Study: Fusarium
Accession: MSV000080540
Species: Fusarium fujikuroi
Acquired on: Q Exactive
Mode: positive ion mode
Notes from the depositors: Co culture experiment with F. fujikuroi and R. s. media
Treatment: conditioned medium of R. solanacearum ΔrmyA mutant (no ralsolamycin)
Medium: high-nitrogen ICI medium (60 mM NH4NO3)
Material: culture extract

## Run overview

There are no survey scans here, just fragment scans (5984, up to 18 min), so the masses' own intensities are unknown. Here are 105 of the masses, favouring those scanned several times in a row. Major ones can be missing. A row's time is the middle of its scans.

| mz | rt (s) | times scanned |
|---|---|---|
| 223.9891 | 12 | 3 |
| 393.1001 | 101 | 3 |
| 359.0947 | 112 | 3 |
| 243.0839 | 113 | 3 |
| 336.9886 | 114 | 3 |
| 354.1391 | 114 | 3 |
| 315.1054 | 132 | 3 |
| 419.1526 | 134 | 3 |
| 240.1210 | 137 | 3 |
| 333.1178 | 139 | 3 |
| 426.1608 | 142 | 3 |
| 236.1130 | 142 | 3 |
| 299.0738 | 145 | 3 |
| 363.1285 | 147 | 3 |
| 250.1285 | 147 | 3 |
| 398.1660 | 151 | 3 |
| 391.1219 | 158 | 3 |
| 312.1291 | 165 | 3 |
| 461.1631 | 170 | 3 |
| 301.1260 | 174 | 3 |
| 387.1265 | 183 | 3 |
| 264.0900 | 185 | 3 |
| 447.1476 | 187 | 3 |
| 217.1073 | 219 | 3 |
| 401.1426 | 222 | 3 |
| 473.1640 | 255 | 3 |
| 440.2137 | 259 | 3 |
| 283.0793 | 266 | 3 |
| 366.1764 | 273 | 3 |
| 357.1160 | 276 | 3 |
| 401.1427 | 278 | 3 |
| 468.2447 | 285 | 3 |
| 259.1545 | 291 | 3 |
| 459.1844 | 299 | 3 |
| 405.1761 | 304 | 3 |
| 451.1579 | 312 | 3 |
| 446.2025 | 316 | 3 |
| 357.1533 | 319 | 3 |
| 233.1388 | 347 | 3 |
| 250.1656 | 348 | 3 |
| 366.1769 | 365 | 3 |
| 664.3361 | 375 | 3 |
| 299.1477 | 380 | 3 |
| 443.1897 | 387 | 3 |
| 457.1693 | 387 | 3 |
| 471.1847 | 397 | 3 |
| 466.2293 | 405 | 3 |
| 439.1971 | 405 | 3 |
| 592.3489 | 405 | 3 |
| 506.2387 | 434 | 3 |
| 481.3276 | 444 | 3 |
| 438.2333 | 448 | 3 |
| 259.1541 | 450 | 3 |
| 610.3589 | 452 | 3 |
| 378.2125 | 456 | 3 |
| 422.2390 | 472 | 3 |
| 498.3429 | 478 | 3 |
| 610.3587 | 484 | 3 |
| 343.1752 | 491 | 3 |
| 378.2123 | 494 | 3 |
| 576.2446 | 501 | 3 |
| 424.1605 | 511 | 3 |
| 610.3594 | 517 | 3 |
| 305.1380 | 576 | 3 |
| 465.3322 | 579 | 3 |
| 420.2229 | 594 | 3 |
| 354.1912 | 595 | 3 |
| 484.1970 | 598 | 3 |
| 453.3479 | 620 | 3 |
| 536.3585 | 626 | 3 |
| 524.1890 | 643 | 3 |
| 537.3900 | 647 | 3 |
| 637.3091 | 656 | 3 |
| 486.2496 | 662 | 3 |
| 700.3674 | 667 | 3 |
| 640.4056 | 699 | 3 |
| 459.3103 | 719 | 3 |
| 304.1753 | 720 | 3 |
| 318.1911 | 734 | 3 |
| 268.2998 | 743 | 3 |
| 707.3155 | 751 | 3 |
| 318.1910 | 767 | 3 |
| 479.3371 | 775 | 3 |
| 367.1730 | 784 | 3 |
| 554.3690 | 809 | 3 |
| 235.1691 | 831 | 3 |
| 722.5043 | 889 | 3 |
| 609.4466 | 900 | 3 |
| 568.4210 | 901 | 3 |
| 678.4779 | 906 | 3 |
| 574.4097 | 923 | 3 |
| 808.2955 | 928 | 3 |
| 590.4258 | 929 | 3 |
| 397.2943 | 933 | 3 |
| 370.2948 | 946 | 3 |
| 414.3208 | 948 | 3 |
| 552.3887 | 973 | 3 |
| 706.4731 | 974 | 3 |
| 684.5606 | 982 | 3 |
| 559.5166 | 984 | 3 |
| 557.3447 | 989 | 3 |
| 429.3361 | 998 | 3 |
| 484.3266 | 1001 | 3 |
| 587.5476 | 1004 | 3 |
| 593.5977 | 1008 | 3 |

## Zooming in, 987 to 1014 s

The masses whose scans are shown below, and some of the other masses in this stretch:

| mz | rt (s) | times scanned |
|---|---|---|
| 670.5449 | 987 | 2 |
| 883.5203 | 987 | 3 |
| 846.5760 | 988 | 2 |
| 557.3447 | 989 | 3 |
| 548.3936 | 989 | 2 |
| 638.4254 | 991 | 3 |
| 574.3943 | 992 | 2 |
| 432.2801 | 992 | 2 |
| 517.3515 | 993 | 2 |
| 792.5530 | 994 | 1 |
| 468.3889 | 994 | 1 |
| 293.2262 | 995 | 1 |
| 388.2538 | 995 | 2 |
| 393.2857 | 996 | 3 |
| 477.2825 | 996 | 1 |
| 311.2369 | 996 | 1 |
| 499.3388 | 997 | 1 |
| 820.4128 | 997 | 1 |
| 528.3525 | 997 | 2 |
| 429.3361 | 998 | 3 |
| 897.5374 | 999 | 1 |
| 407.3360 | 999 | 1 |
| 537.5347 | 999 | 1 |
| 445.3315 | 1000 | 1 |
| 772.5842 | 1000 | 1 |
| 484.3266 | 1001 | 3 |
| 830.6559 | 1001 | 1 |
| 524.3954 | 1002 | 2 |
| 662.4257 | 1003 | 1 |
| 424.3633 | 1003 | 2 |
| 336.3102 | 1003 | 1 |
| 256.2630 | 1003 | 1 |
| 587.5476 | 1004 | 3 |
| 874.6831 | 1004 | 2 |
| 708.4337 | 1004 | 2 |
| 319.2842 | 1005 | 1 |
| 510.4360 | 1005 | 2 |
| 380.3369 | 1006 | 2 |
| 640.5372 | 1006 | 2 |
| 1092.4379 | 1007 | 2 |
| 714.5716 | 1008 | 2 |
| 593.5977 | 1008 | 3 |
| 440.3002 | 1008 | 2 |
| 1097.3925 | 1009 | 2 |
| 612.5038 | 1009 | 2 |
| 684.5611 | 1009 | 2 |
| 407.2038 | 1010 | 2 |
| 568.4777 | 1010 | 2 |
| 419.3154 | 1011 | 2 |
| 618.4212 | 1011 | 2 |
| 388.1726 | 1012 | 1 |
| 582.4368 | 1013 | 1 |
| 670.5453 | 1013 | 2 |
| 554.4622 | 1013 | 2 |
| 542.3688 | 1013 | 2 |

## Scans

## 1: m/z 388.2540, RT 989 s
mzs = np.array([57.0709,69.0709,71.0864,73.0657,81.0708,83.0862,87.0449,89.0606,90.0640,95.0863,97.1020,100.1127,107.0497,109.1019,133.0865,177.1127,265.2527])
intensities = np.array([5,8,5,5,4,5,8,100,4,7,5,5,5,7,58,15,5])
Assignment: [M+NH4]+ of C16H34O9; probably Octaethylene glycol, OCCOCCOCCOCCOCCOCCOCCOCCO or a near isomer. (p = 0.88). Class: Organooxygen compounds.
Chance of each structure for C16H34O9 [M+NH4]+:
  Octaethylene glycol, OCCOCCOCCOCCOCCOCCOCCOCCO, p=0.43
  other, p=0.57
Peaks:
  m/z 57.0709 C4H9+
  m/z 69.0709 C5H9+
  m/z 71.0864 C5H11+
  m/z 73.0657 C4H9O+
  m/z 81.0708 C6H9+
  m/z 83.0862 C6H11+
  m/z 87.0449 C4H7O2+
  m/z 89.0606 C4H9O2+
  m/z 95.0863 C7H11+
  m/z 97.1020 C7H13+
  m/z 107.0497 C7H7O+
  m/z 109.1019 C8H13+
  m/z 133.0865 C6H13O3+
  m/z 177.1127 C8H17O4+

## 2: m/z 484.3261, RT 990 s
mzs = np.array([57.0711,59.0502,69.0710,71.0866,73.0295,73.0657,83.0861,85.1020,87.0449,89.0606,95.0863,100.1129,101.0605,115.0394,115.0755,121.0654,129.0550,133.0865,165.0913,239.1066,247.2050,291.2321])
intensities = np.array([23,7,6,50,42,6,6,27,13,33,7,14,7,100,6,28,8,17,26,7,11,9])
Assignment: C26H46NO7+; most likely C26H42O7 as [M+NH4]+. No structure assigned. (p = 0.78).
Peaks:
  m/z 57.0711 C4H9+
  m/z 59.0502 C3H7O+
  m/z 69.0710 C5H9+
  m/z 71.0866 C5H11+
  m/z 73.0295 C3H5O2+
  m/z 73.0657 C4H9O+
  m/z 83.0861 C6H11+
  m/z 85.1020 C6H13+
  m/z 87.0449 C4H7O2+
  m/z 95.0863 C7H11+
  m/z 101.0605 C5H9O2+
  m/z 115.0394 C5H7O3+
  m/z 115.0755 C6H11O2+
  m/z 121.0654 C8H9O+
  m/z 129.0550 C6H9O3+
  m/z 165.0913 C10H13O2+
  m/z 239.1066 C16H15O2+
  m/z 291.2321 C19H31O2+ loss of C7H15NO5

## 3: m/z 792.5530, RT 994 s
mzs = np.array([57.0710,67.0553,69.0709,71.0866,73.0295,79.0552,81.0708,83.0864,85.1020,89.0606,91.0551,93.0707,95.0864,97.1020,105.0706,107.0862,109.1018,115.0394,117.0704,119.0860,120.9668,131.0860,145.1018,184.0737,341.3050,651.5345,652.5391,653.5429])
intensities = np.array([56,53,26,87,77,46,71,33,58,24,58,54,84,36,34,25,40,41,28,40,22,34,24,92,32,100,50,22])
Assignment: Composition C45H79NO8P+; not identified further. (p = 0.99). Class: Glycerophospholipids.
Peaks:
  m/z 57.0710 C4H9+
  m/z 67.0553 C5H7+
  m/z 69.0709 C5H9+
  m/z 71.0866 C5H11+
  m/z 73.0295 C3H5O2+
  m/z 79.0552 C6H7+
  m/z 81.0708 C6H9+
  m/z 83.0864 C6H11+
  m/z 85.1020 C6H13+
  m/z 91.0551 C7H7+
  m/z 93.0707 C7H9+
  m/z 95.0864 C7H11+
  m/z 97.1020 C7H13+
  m/z 105.0706 C8H9+
  m/z 107.0862 C8H11+
  m/z 109.1018 C8H13+
  m/z 115.0394 C5H7O3+
  m/z 117.0704 C9H9+
  m/z 119.0860 C9H11+
  m/z 131.0860 C10H11+
  m/z 145.1018 C11H13+
  m/z 184.0737 C5H15NO4P+
  m/z 341.3050 C21H41O3+

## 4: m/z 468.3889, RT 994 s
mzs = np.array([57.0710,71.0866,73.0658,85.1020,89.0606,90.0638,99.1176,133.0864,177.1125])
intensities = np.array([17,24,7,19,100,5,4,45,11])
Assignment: [M+NH4]+ of C24H50O7; a weak lead is Hexaethylene glycol monododecyl ether, CCCCCCCCCCCCOCCOCCOCCOCCOCCOCCO or something close to it. (p = 0.56). Class: Organooxygen compounds.
Peaks:
  m/z 57.0710 C4H9+
  m/z 71.0866 C5H11+
  m/z 73.0658 C4H9O+
  m/z 85.1020 C6H13+
  m/z 99.1176 C7H15+

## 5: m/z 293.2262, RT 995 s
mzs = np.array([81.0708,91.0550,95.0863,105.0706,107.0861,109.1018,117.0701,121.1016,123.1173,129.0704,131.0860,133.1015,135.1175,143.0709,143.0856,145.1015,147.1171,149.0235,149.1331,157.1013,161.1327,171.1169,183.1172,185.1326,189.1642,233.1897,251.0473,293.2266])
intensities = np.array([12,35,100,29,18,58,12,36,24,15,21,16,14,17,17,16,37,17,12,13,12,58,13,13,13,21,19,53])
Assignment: Ion formula probably C22H29+. (p = 0.52).
Peaks:
  m/z 81.0708 C6H9+
  m/z 91.0550 C7H7+
  m/z 95.0863 C7H11+ loss of C15H18
  m/z 105.0706 C8H9+ loss of C14H20
  m/z 107.0861 C8H11+ loss of C14H18
  m/z 109.1018 C8H13+ loss of C14H16
  m/z 117.0701 C9H9+ loss of C13H20
  m/z 121.1016 C9H13+ loss of C13H16
  m/z 123.1173 C9H15+ loss of C13H14
  m/z 129.0704 C10H9+ loss of C12H20
  m/z 131.0860 C10H11+ loss of C12H18
  m/z 133.1015 C10H13+ loss of C12H16
  m/z 135.1175 C10H15+ loss of C12H14
  m/z 143.0856 C11H11+ loss of C11H18
  m/z 145.1015 C11H13+ loss of C11H16
  m/z 147.1171 C11H15+ loss of C11H14
  m/z 149.1331 C11H17+ loss of C11H12
  m/z 157.1013 C12H13+ loss of C10H16
  m/z 161.1327 C12H17+ loss of C10H12
  m/z 171.1169 C13H15+ loss of C9H14
  m/z 183.1172 C14H15+ loss of C8H14
  m/z 185.1326 C14H17+ loss of C8H12
  m/z 189.1642 C14H21+ loss of C8H8
  m/z 293.2266 C22H29+ (precursor)

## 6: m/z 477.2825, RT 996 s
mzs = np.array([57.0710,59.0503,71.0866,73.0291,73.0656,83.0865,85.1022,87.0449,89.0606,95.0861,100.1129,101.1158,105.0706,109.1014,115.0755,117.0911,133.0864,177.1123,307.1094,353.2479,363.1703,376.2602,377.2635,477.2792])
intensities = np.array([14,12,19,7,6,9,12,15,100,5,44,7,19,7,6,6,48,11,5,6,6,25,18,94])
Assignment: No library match. No formula scored well. By mass alone: 109.1014 C8H13+, 105.0706 C8H9+, 100.1129 C6H14N+, 95.0861 C7H11+, 89.0606 C4H9O2+, 87.0449 C4H7O2+, 85.1022 C6H13+, 83.0865 C6H11+, 73.0656 C4H9O+, 73.0291 C3H5O2+, 71.0866 C5H11+, 59.0503 C3H7O+, 57.0710 C4H9+.

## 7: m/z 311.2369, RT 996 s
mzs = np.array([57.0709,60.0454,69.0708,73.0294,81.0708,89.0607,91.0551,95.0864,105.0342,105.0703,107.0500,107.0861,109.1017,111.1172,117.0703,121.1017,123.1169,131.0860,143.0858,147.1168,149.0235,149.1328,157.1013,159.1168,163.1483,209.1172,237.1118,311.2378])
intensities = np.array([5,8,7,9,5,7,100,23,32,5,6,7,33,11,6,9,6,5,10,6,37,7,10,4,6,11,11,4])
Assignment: Ion formula probably C22H31O+. The call may need more than this one scan. (p = 0.51).
Peaks:
  m/z 57.0709 C4H9+
  m/z 69.0708 C5H9+
  m/z 81.0708 C6H9+
  m/z 91.0551 C7H7+
  m/z 95.0864 C7H11+
  m/z 105.0342 C7H5O+
  m/z 105.0703 C8H9+
  m/z 107.0500 C7H7O+
  m/z 107.0861 C8H11+
  m/z 109.1017 C8H13+
  m/z 111.1172 C8H15+
  m/z 117.0703 C9H9+ loss of C13H22O
  m/z 121.1017 C9H13+ loss of C13H18O
  m/z 123.1169 C9H15+ loss of C13H16O
  m/z 131.0860 C10H11+ loss of C12H20O
  m/z 143.0858 C11H11+ loss of C11H20O
  m/z 147.1168 C11H15+ loss of C11H16O
  m/z 149.1328 C11H17+ loss of C11H14O
  m/z 157.1013 C12H13+ loss of C10H18O
  m/z 159.1168 C12H15+ loss of C10H16O
  m/z 163.1483 C12H19+ loss of C10H12O
  m/z 311.2378 C22H31O+ (precursor)

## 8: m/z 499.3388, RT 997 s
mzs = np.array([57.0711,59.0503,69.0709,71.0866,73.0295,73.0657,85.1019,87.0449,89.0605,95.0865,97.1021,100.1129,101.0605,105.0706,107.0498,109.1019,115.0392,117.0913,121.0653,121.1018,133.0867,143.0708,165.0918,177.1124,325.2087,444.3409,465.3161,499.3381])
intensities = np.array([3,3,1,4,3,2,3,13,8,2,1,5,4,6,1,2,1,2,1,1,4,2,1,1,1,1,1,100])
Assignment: Ion formula probably C29H48NaO5+. The call may need more than this one scan. (p = 0.58).
Chance of each structure for C29H48O5 [M+Na]+:
  CC1=C(C)C(=O)C(CCC(C)(O)CCCC(C)CCCC(C)CCCC(C)C(=O)O)=C(C)C1=O, p=0.15
  Cc1c(C)c2c(c(C)c1O)CCC(C)(CCCC(C)CCCC(C)(O)CCCC(C)C(=O)O)O2 (in silico), p=0.06
  other, p=0.79
Peaks:
  m/z 57.0711 C4H9+
  m/z 59.0503 C3H7O+
  m/z 69.0709 C5H9+
  m/z 71.0866 C5H11+
  m/z 73.0295 C3H5O2+
  m/z 73.0657 C4H9O+
  m/z 85.1019 C6H13+
  m/z 87.0449 C4H7O2+
  m/z 95.0865 C7H11+
  m/z 97.1021 C7H13+
  m/z 101.0605 C5H9O2+
  m/z 105.0706 C8H9+
  m/z 107.0498 C7H7O+
  m/z 109.1019 C8H13+
  m/z 115.0392 C5H7O3+
  m/z 117.0913 C6H13O2+
  m/z 121.0653 C8H9O+
  m/z 121.1018 C9H13+
  m/z 165.0918 C10H13O2+
  m/z 499.3381 C29H48NaO5+ (precursor)

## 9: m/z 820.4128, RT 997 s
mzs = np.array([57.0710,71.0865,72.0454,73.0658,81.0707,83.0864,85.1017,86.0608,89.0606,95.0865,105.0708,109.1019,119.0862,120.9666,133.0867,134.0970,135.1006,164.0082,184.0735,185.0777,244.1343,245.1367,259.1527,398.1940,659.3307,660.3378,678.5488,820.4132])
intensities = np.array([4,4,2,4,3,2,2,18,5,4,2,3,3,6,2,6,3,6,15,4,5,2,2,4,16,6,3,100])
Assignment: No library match. No formula scored well. By mass alone: 134.0970 C9H12N+, 133.0867 C6H13O3+, 119.0862 C9H11+, 109.1019 C8H13+, 105.0708 C8H9+, 95.0865 C7H11+, 89.0606 C4H9O2+, 86.0608 C4H8NO+, 85.1017 C6H13+, 83.0864 C6H11+, 81.0707 C6H9+, 73.0658 C4H9O+, 72.0454 C3H6NO+, 71.0865 C5H11+, 57.0710 C4H9+.

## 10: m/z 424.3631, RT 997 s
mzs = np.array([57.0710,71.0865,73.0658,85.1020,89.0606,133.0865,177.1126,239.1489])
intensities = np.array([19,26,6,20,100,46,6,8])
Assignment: [M+NH4]+ of C22H46O6; a weak lead is Laureth-5, CCCCCCCCCCCCOCCOCCOCCOCCOCCO or something close to it. (p = 0.69). Class: Organooxygen compounds.
Peaks:
  m/z 57.0710 C4H9+
  m/z 71.0865 C5H11+
  m/z 73.0658 C4H9O+
  m/z 85.1020 C6H13+
  m/z 239.1489 C10H23O6+ loss of C12H27N

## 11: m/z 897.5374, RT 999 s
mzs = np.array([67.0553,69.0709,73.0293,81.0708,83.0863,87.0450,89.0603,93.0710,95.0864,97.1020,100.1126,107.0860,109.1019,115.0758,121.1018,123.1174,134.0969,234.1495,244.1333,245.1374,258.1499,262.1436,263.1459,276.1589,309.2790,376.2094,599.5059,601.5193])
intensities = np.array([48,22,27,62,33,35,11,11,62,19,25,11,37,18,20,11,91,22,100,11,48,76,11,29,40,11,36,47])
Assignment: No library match. No formula scored well. By mass alone: 134.0969 C9H12N+, 123.1174 C9H15+, 121.1018 C9H13+, 109.1019 C8H13+, 107.0860 C8H11+, 100.1126 C6H14N+, 97.1020 C7H13+, 95.0864 C7H11+, 93.0710 C7H9+, 89.0603 C4H9O2+, 87.0450 C4H7O2+, 83.0863 C6H11+, 81.0708 C6H9+, 73.0293 C3H5O2+, 69.0709 C5H9+, 67.0553 C5H7+.

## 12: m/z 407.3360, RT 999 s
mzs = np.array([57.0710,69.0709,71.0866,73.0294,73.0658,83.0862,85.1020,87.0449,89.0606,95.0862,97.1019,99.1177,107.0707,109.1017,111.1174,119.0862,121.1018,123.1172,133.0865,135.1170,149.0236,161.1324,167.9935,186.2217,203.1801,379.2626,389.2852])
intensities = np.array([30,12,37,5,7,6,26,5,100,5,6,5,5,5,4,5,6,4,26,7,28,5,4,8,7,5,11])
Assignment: Appears at about the same time as scan 10, and together they fit one molecule, C22H46O6, as [M+NH4]+ there and [M+H]+ here. [M+H]+ of C22H46O6; probably Laureth-5, CCCCCCCCCCCCOCCOCCOCCOCCOCCO or a near isomer. (p = 0.76). Class: Organooxygen compounds.
Chance of each structure for C22H46O6 [M+H]+:
  Laureth-5, CCCCCCCCCCCCOCCOCCOCCOCCOCCO, p=0.14
  other, p=0.86
Peaks:
  m/z 57.0710 C4H9+
  m/z 69.0709 C5H9+
  m/z 71.0866 C5H11+
  m/z 73.0294 C3H5O2+
  m/z 73.0658 C4H9O+
  m/z 83.0862 C6H11+
  m/z 85.1020 C6H13+
  m/z 87.0449 C4H7O2+
  m/z 95.0862 C7H11+
  m/z 97.1019 C7H13+
  m/z 99.1177 C7H15+
  m/z 107.0707 C4H11O3+
  m/z 109.1017 C8H13+
  m/z 111.1174 C8H15+
  m/z 119.0862 C9H11+
  m/z 121.1018 C9H13+
  m/z 123.1172 C9H15+
  m/z 135.1170 C10H15+
  m/z 161.1324 C12H17+
  m/z 203.1801 C15H23+

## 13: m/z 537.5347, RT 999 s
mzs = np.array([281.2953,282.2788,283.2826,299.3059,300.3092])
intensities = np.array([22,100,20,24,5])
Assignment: [M+H]+ of C34H68N2O2; a weak lead is N-[2-(hexadecanoylamino)ethyl]hexadecanamide, CCCCCCCCCCCCCCCC(=O)NCCNC(=O)CCCCCCCCCCCCCCC or something close to it. (p = 0.68). Class: Fatty Acyls.
Peaks:
  m/z 281.2953 C18H37N2+
  m/z 282.2788 C18H36NO+
  m/z 299.3059 C18H39N2O+

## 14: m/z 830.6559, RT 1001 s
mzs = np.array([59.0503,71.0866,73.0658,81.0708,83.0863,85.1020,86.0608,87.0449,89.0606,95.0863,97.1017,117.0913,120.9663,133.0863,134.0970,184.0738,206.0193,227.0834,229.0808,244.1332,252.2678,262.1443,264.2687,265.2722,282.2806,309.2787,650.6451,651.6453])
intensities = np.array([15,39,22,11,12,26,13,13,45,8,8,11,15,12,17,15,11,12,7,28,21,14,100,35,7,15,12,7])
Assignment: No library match. No formula scored well. By mass alone: 134.0970 C9H12N+, 97.1017 C7H13+, 95.0863 C7H11+, 89.0606 C4H9O2+, 87.0449 C4H7O2+, 86.0608 C4H8NO+, 85.1020 C6H13+, 83.0863 C6H11+, 81.0708 C6H9+, 73.0658 C4H9O+, 71.0866 C5H11+, 59.0503 C3H7O+.

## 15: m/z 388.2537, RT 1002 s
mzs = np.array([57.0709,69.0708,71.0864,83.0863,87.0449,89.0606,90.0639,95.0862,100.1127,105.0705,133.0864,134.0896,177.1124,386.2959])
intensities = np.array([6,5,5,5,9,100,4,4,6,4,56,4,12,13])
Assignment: [M+NH4]+ of C16H34O9; probably Octaethylene glycol, OCCOCCOCCOCCOCCOCCOCCOCCO or a near isomer. (p = 0.88). Class: Organooxygen compounds.
Chance of each structure for C16H34O9 [M+NH4]+:
  Octaethylene glycol, OCCOCCOCCOCCOCCOCCOCCOCCO, p=0.43
  other, p=0.57
Peaks:
  m/z 57.0709 C4H9+
  m/z 69.0708 C5H9+
  m/z 71.0864 C5H11+
  m/z 83.0863 C6H11+
  m/z 87.0449 C4H7O2+
  m/z 89.0606 C4H9O2+
  m/z 95.0862 C7H11+
  m/z 105.0705 C8H9+
  m/z 133.0864 C6H13O3+
  m/z 177.1124 C8H17O4+

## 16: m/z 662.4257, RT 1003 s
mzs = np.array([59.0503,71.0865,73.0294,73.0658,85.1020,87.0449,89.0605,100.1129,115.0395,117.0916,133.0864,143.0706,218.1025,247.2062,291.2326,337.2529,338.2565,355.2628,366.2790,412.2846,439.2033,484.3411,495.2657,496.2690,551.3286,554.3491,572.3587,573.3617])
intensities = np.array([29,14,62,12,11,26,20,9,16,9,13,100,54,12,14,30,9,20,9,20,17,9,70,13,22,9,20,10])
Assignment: Ion formula probably C37H60NO9+. (p = 0.53).
Peaks:
  m/z 59.0503 C3H7O+
  m/z 71.0865 C5H11+
  m/z 73.0294 C3H5O2+
  m/z 73.0658 C4H9O+
  m/z 85.1020 C6H13+
  m/z 87.0449 C4H7O2+
  m/z 100.1129 C6H14N+
  m/z 115.0395 C5H7O3+
  m/z 117.0916 C6H13O2+
  m/z 218.1025 C9H16NO5+
  m/z 247.2062 C17H27O+
  m/z 291.2326 C19H31O2+
  m/z 337.2529 C24H33O+
  m/z 355.2628 C24H35O2+
  m/z 366.2790 C25H36NO+
  m/z 412.2846 C26H38NO3+
  m/z 572.3587 C33H50NO7+ loss of C4H10O2

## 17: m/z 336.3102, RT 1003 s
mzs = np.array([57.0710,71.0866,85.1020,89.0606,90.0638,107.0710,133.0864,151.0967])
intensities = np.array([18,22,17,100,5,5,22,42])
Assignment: [M+NH4]+ of C18H38O4; probably Triethylene Glycol Monododecyl Ether, CCCCCCCCCCCCOCCOCCOCCO or a near isomer. (p = 0.79). Class: Organooxygen compounds.
Peaks:
  m/z 57.0710 C4H9+
  m/z 71.0866 C5H11+
  m/z 85.1020 C6H13+
  m/z 107.0710 C4H11O3+
  m/z 151.0967 C6H15O4+ loss of C12H27N

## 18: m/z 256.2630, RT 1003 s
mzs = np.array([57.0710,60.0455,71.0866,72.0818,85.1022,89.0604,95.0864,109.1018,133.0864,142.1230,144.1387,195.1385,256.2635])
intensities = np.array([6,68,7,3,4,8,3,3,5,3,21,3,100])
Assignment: C16H34NO+; most likely C16H33NO as [M+H]+. No structure assigned. (p = 0.75).
Chance of each structure for C16H33NO [M+H]+:
  N-tetradecylacetamide, CCCCCCCCCCCCCCNC(C)=O, p=0.16
  N-tetradecan-2-ylacetamide, CCCCCCCCCCCCC(C)NC(C)=O, p=0.04
  other, p=0.80
Peaks:
  m/z 57.0710 C4H9+ loss of C12H25NO
  m/z 60.0455 C2H6NO+ loss of C14H28
  m/z 71.0866 C5H11+ loss of C11H23NO
  m/z 72.0818 C4H10N+ loss of C12H24O
  m/z 85.1022 C6H13+ loss of C10H21NO
  m/z 95.0864 C7H11+
  m/z 109.1018 C8H13+
  m/z 142.1230 C8H16NO+ loss of C8H18
  m/z 144.1387 C8H18NO+ loss of C8H16
  m/z 256.2635 C16H34NO+ (precursor)

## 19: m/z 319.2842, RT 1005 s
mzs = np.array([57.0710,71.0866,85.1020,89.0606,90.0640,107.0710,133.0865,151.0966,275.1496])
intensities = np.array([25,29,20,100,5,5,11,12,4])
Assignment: Comes out with scan 17, and together they fit one molecule, C18H38O4, as [M+NH4]+ there and [M+H]+ here. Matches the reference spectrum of Triethylene Glycol Monododecyl Ether. Formula C18H38O4, ion [M+H]+, structure CCCCCCCCCCCCOCCOCCOCCO. Chain, branch and double-bond positions are not determined.
Peaks:
  m/z 57.0710 C4H9+
  m/z 71.0866 C5H11+
  m/z 85.1020 C6H13+
  m/z 107.0710 C4H11O3+
  m/z 151.0966 C6H15O4+ loss of C12H24

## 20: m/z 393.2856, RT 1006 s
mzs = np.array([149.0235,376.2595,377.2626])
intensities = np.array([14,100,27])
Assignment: Ion formula probably C21H37N4O3+. (p = 0.64).
Chance of each structure for C21H33N3O3 [M+NH4]+:
  CC(C)(C)C(=O)Nc1cc(NC(=O)C(C)(C)C)cc(NC(=O)C(C)(C)C)c1, p=0.25
  other, p=0.75
Peaks:
  m/z 149.0235 C8H5O3+
  m/z 376.2595 C21H34N3O3+ loss of NH3

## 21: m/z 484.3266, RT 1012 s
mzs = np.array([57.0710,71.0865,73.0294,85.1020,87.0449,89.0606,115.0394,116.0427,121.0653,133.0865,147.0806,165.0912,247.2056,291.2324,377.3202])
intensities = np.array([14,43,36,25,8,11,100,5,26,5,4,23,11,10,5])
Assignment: C26H46NO7+; most likely C26H42O7 as [M+NH4]+. No structure assigned. (p = 0.79).
Peaks:
  m/z 57.0710 C4H9+
  m/z 71.0865 C5H11+
  m/z 73.0294 C3H5O2+
  m/z 85.1020 C6H13+
  m/z 87.0449 C4H7O2+
  m/z 115.0394 C5H7O3+
  m/z 121.0653 C8H9O+
  m/z 147.0806 C10H11O+
  m/z 165.0912 C10H13O2+
  m/z 247.2056 C17H27O+
  m/z 291.2324 C19H31O2+ loss of C7H15NO5

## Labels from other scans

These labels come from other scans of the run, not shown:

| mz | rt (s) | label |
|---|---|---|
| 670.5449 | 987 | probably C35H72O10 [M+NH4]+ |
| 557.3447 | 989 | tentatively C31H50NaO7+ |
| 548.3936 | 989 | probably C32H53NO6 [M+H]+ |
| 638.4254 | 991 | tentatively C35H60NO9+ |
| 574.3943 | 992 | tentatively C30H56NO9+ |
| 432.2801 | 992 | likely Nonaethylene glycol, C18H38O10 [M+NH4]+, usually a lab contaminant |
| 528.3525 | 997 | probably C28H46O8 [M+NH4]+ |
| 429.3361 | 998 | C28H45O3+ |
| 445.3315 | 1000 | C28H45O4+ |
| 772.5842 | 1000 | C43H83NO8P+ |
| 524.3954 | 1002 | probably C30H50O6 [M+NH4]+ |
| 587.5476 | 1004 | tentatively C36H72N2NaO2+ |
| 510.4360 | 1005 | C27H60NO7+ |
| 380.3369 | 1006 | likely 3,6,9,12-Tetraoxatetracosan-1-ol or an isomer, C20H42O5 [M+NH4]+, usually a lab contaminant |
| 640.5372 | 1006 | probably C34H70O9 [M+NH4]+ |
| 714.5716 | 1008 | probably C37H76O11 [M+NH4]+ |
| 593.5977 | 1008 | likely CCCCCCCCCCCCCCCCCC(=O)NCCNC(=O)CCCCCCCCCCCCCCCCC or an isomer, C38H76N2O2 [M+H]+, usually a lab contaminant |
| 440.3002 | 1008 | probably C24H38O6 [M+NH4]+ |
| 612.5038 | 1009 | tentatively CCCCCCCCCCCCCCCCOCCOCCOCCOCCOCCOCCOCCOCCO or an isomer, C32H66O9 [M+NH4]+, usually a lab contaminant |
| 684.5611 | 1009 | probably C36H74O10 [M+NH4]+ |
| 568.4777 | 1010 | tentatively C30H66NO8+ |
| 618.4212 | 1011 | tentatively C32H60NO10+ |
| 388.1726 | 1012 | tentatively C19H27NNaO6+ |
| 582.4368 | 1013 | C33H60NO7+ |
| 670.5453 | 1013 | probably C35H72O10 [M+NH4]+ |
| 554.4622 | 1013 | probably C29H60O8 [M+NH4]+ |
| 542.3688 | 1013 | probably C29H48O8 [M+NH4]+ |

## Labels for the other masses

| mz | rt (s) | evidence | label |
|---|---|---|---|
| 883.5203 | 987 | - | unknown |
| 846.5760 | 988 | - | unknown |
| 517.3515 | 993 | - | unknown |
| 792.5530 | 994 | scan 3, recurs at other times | C45H79NO8P+ (perhaps background, or a peak's tail) |
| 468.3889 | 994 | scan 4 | tentatively Hexaethylene glycol monododecyl ether or an isomer, C24H50O7 [M+NH4]+, usually a lab contaminant |
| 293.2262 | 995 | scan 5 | tentatively C22H29+ |
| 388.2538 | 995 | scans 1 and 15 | likely Octaethylene glycol or an isomer, C16H34O9 [M+NH4]+, usually a lab contaminant |
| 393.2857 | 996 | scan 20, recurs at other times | tentatively C21H37N4O3+ (perhaps background, or a peak's tail) |
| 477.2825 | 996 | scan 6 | unknown |
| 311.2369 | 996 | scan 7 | tentatively C22H31O+ |
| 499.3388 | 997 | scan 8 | tentatively C29H48NaO5+ |
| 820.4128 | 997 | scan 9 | unknown |
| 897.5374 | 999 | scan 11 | unknown |
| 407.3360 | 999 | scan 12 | likely Laureth-5 or an isomer, C22H46O6 [M+H]+, usually a lab contaminant |
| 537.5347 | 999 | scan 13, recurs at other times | tentatively N-[2-(hexadecanoylamino)ethyl]hexadecanamide or an isomer, C34H68N2O2 [M+H]+, usually a lab contaminant (perhaps background, or a peak's tail) |
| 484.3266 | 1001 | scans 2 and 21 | probably C26H42O7 [M+NH4]+ |
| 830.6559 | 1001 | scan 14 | unknown |
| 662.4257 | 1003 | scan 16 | tentatively C37H60NO9+ |
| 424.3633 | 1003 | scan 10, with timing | probably [M+NH4]+ of the molecule that gives 407.3360 (likely Laureth-5 or an isomer), usually a lab contaminant |
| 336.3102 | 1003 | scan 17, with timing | probably [M+NH4]+ of the molecule that gives 319.2842 (putatively Triethylene Glycol Monododecyl Ether or an isomer), usually a lab contaminant |
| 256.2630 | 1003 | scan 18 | probably C16H33NO [M+H]+ |
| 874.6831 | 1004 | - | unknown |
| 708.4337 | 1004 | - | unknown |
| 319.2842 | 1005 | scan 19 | putatively Triethylene Glycol Monododecyl Ether or an isomer, C18H38O4 [M+H]+, usually a lab contaminant |
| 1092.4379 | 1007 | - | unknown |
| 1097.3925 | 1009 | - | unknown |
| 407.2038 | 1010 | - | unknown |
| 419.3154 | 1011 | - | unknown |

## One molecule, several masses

- At 999 s, 2 masses probably come from one molecule, likely Laureth-5 or an isomer (C22H46O6), usually a lab contaminant: 407.3360 [M+H]+ and 424.3633 [M+NH4]+.
- At 1005 s, 2 masses probably come from one molecule, putatively Triethylene Glycol Monododecyl Ether or an isomer (C18H38O4), usually a lab contaminant: 319.2842 [M+H]+ and 336.3102 [M+NH4]+.